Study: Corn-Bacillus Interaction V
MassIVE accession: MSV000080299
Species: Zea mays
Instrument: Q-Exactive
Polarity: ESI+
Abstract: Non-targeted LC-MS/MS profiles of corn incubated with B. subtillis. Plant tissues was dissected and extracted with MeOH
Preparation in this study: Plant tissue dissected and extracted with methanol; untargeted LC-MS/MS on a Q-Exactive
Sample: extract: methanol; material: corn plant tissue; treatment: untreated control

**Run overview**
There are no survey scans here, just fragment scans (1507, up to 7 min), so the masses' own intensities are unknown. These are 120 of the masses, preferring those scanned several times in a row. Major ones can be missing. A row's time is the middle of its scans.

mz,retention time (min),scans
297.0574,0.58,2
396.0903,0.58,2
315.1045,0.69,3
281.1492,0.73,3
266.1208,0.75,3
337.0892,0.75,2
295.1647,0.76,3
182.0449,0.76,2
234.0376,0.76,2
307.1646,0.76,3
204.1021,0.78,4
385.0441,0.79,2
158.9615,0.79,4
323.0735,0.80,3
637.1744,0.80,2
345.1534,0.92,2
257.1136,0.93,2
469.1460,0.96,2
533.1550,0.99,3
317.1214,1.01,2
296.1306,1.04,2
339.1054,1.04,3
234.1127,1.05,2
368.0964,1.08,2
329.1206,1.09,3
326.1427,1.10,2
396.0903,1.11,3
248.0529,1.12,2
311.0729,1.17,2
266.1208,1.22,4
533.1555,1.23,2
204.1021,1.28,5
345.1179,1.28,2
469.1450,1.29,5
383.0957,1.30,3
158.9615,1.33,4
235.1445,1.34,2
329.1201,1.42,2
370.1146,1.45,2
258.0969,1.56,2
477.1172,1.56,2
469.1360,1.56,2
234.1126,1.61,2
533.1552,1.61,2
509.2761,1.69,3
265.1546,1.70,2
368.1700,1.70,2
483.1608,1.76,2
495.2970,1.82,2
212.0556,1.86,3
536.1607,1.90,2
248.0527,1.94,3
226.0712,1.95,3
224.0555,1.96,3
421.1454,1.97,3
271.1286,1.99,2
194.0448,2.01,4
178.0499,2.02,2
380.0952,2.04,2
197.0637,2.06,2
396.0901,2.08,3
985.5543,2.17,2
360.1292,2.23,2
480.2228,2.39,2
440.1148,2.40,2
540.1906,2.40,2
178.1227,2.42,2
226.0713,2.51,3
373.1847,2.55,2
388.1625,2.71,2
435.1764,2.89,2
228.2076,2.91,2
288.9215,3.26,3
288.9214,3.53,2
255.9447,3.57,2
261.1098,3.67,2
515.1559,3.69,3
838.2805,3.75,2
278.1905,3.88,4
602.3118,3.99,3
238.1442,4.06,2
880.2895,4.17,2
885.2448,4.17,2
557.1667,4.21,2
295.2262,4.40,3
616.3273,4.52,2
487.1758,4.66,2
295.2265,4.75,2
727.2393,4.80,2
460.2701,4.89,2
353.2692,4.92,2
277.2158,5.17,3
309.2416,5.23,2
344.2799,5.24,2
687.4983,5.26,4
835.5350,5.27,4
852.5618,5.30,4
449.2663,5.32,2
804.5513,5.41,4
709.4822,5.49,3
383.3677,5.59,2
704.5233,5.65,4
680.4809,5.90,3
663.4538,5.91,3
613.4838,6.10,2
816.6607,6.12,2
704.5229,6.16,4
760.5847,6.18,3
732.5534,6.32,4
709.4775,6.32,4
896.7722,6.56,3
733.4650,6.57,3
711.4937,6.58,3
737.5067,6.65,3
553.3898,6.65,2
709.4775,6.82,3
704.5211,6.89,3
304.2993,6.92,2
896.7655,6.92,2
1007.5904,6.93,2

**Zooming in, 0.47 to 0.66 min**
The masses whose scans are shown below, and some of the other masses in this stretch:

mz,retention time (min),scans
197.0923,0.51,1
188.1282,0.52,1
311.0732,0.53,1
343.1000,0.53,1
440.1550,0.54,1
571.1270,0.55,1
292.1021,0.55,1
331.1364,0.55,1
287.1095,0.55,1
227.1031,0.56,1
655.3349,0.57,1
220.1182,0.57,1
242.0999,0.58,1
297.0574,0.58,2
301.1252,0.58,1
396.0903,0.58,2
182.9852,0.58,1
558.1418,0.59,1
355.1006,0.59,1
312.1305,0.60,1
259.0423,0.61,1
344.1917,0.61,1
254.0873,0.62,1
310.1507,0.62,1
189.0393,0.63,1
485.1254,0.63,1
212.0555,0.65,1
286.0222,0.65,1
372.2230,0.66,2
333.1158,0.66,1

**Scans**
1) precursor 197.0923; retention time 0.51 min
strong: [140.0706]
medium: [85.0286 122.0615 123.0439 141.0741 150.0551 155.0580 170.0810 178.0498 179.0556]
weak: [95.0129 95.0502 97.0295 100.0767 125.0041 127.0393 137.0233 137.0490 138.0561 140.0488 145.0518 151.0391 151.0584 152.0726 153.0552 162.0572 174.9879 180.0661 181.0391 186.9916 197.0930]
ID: Ion formula C9H13N2O3+; adduct and structure open. This scan alone may not settle the call.
Fragment ions:
  197.0930: precursor
  170.0810: C8H12NO3+
  151.0391: C8H7O3+
  150.0551: C8H8NO2+
  140.0706: C7H10NO2+
  123.0439: C7H7O2+
  85.0286: C4H5O2+

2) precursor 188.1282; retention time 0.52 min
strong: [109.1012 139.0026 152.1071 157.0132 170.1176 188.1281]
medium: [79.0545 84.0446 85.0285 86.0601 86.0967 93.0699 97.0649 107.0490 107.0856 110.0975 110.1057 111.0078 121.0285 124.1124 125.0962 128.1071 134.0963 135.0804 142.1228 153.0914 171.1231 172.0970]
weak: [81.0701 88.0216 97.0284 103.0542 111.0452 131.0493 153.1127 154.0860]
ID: Best ion formula, uncertain: C9H18NO3+.
Fragment ions:
  188.1281: precursor
  172.0970: C8H14NO3+
  170.1176: C9H16NO2+
  154.0860: C8H12NO2+
  153.0914: C9H13O2+
  152.1071: C9H14NO+
  142.1228: C8H16NO+
  135.0804: C9H11O+
  134.0963: C9H12N+
  128.1071: C7H14NO+
  125.0962: C8H13O+
  124.1124: C8H14N+
  110.0975: C7H12N+
  109.1012: C8H13+
  107.0856: C8H11+
  107.0490: C7H7O+
  103.0542: C8H7+
  97.0649: C6H9O+
  97.0284: C5H5O2+
  93.0699: C7H9+
  86.0967: C5H12N+
  86.0601: C4H8NO+
  85.0285: C4H5O2+
  84.0446: C4H6NO+
  81.0701: C6H9+
  79.0545: C6H7+

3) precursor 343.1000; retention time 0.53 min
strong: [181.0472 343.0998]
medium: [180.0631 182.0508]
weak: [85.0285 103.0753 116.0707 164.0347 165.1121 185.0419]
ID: Best ion formula, uncertain: C13H20NaO9+.
Fragment ions:
  343.0998: precursor
  185.0419: C6H10NaO5+
  181.0472: C7H10NaO4+

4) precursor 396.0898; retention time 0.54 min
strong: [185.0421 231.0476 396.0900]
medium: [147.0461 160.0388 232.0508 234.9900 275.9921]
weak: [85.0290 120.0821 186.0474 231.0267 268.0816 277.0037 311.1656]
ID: Best ion formula, uncertain: C15H19NNaO10+.
Possible structures for C15H19NO10 [M+Na]+ (probability):
  DIMBOA + O-Hex, COc1ccc2c(c1)OC(OC1OC(CO)C(O)C(O)C1O)C(=O)N2O, p=0.34
  something else, p=0.66
Fragment ions:
  396.0900: precursor
  231.0476: C7H12NaO7+
  231.0267: C10H8NaO5+
  185.0421: C6H10NaO5+
  160.0388: C9H6NO2+

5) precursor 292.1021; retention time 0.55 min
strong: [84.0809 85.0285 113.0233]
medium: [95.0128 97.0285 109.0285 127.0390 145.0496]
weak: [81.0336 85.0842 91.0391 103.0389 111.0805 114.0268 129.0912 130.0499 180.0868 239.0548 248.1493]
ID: Best ion formula, uncertain: C11H18NO8+.
Fragment ions:
  239.0548: C11H11O6+
  180.0868: C6H14NO5+
  145.0496: C6H9O4+
  127.0390: C6H7O3+
  113.0233: C5H5O3+
  109.0285: C6H5O2+
  97.0285: C5H5O2+
  95.0128: C5H3O2+
  85.0285: C4H5O2+

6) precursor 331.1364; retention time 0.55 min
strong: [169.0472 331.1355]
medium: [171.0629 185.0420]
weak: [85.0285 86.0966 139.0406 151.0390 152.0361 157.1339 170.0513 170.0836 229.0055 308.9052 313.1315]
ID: Best ion formula, uncertain: C13H24NaO8+.
Fragment ions:
  331.1355: precursor
  185.0420: C6H10NaO5+
  171.0629: C6H12NaO4+
  169.0472: C6H10NaO4+
  151.0390: C8H7O3+
  85.0285: C4H5O2+

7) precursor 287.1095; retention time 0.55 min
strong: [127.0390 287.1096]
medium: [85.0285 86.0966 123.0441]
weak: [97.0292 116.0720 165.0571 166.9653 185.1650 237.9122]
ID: Small ions: 123.0441 C7H7O2+, 86.0966 C5H12N+, 85.0285 C4H5O2+.

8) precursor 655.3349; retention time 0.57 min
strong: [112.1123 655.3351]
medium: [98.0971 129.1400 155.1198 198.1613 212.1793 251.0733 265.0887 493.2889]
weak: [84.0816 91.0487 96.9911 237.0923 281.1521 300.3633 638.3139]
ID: Likely formula C34H46N4O9 ([M+H]+, ion C34H47N4O9+). This scan alone may not settle the call.
Fragment ions:
  655.3351: precursor
  281.1521: C17H19N3O+•
  265.0887: C20H11N+•
  237.0923: C16H13O2+
  112.1123: C7H14N+
  98.0971: C6H12N+
  96.9911: C4HO3+
  84.0816: C5H10N+

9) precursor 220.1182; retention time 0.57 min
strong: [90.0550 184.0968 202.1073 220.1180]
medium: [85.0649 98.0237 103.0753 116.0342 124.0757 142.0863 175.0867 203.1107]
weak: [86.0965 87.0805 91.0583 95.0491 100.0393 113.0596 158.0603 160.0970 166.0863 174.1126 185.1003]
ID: pantothenic acid, C9H17NO5, [M+H]+, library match (level 2). SMILES CC(C)(CO)C(O)C(=O)NCCC(=O)O.
Fragment ions:
  220.1180: precursor
  202.1073: C9H16NO4+
  184.0968: C9H14NO3+
  174.1126: C8H16NO3+
  166.0863: C9H12NO2+
  160.0970: C7H14NO3+
  142.0863: C7H12NO2+
  124.0757: C7H10NO+
  116.0342: C4H6NO3+
  113.0596: C6H9O2+
  103.0753: C5H11O2+
  100.0393: C4H6NO2+
  98.0237: C4H4NO2+
  95.0491: C6H7O+
  90.0550: C3H8NO2+
  87.0805: C5H11O+
  86.0965: C5H12N+
  85.0649: C5H9O+

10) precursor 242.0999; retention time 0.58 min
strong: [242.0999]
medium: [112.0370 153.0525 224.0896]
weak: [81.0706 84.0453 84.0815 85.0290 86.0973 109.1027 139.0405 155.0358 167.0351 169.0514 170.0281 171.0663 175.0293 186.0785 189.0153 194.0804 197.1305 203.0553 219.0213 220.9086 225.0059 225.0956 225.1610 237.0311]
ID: Comes out with scan 9, and together they fit one molecule, C9H17NO5, as [M+H]+ there and [M+Na]+ here. [M+Na]+ of C9H17NO5, probably pantothenic acid, CC(C)(CO)C(O)C(=O)NCCC(=O)O.
Possible structures for C9H17NO5 [M+Na]+ (probability):
  pantothenic acid, CC(C)(CO)C(O)C(=O)NCCC(=O)O, p=0.80
  something else, p=0.20
Fragment ions:
  242.0999: precursor
  224.0896: C9H15NNaO4+
  153.0525: C6H10NaO3+
  112.0370: C3H7NNaO2+
  86.0973: C5H12N+
  85.0290: C4H5O2+
  84.0815: C5H10N+
  84.0453: C4H6NO+
  81.0706: C6H9+

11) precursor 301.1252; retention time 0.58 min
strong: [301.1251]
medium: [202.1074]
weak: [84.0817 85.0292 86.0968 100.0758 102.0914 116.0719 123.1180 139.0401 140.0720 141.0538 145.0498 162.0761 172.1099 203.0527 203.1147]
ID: Small ions: 102.0914 C5H12NO+, 100.0758 C5H10NO+, 86.0968 C5H12N+, 85.0292 C4H5O2+.

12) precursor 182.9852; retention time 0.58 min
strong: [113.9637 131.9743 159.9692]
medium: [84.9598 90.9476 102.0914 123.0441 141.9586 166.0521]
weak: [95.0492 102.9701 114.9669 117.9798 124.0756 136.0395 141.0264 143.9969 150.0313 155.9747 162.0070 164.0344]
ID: Likely inorganic or metal-containing ion.

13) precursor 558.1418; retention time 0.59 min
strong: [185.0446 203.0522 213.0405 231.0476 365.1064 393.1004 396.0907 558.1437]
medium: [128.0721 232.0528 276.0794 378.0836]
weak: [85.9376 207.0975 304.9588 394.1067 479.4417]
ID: Likely formula C21H29NO15 ([M+Na]+, ion C21H29NNaO15+).
Fragment ions:
  558.1437: precursor
  396.0907: C15H19NNaO10+
  393.1004: C13H22NaO12+
  231.0476: C7H12NaO7+
  213.0405: C9H9O6+
  203.0522: C6H12NaO6+
  185.0446: C8H9O5+

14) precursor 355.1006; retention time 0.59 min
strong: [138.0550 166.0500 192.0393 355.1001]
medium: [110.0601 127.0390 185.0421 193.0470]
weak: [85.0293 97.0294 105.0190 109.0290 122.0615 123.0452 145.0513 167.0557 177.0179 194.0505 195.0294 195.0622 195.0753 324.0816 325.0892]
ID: Ion formula C14H20NaO9+; adduct and structure open.

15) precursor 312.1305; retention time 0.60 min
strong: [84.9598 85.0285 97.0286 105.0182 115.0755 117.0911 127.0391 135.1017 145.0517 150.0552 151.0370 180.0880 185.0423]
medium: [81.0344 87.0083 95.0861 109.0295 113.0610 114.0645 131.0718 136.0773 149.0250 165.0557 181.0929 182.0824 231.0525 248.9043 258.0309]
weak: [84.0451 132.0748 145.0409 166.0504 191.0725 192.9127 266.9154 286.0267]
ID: Ion formula C11H22NO9+; adduct and structure open.
Fragment ions:
  166.0504: C8H8NO3+
  150.0552: C8H8NO2+
  135.1017: C6H15O3+
  127.0391: C6H7O3+
  117.0911: C6H13O2+
  115.0755: C6H11O2+
  105.0182: C3H5O4+
  97.0286: C5H5O2+
  95.0861: C7H11+
  87.0083: C3H3O3+
  85.0285: C4H5O2+
  81.0344: C5H5O+

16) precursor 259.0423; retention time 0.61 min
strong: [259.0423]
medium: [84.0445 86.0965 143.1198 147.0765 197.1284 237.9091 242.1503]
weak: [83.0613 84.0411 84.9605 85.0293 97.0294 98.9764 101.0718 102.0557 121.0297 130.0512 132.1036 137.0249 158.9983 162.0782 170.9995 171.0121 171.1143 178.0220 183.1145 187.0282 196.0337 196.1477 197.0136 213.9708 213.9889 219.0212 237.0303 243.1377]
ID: Small ions: 84.0445 C4H6NO+. Often a marker: 84.0445 (glutamate or glutamine fragment); isomers are possible.

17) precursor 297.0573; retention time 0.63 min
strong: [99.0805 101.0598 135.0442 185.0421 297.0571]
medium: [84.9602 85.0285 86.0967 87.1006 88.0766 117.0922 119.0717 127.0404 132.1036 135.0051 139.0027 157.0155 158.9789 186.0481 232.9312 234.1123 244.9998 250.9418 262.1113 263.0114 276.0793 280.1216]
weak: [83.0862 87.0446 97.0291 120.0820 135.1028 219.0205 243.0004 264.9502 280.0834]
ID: Candidate ion formulas, none certain: C9H17N2O5S2+, score 0.15. Neutral losses: C6H10O5 to 135.0051. Small ions: 101.0598 C5H9O2+, 99.0805 C6H11O+, 86.0967 C5H12N+, 85.0285 C4H5O2+.

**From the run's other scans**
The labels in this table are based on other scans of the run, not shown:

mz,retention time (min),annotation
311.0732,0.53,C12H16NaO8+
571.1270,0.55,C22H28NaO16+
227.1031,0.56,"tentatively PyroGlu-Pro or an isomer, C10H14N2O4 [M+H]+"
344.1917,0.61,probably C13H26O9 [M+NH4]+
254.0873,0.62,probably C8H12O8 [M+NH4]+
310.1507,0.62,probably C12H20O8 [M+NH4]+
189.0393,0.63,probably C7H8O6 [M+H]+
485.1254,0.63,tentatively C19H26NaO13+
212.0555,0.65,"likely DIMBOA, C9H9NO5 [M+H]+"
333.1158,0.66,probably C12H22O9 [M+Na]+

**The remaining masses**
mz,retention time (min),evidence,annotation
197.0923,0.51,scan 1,probably C9H13N2O3+
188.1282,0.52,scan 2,tentatively C9H18NO3+
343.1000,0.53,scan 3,tentatively C13H20NaO9+
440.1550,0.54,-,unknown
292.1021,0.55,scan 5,tentatively C11H18NO8+
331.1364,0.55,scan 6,tentatively C13H24NaO8+
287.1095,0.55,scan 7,unknown
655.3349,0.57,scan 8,probably C34H46N4O9 [M+H]+
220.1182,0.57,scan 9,"putatively pantothenic acid, C9H17NO5 [M+H]+"
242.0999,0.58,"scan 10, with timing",probably [M+Na]+ of the molecule that gives 220.1182 (putatively pantothenic acid)
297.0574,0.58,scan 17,unknown
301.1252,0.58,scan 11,unknown
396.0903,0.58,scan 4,tentatively C15H19NNaO10+
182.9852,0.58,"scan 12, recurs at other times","probably an inorganic or metal-containing ion (perhaps background, or a peak's tail)"
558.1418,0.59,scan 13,probably C21H29NO15 [M+Na]+
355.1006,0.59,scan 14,probably C14H20NaO9+
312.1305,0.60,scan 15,C11H22NO9+
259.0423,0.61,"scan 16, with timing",probably [M+Na]+ of the molecule that gives 254.0873 (C8H12O8)
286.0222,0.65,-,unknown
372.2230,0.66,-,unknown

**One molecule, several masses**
- At 0.57 min, 2 masses probably come from one molecule, putatively pantothenic acid (C9H17NO5): 220.1182 [M+H]+ and 242.0999 [M+Na]+.
- At 0.62 min, 2 masses probably come from one molecule, C8H12O8: 254.0873 [M+NH4]+ and 259.0423 [M+Na]+.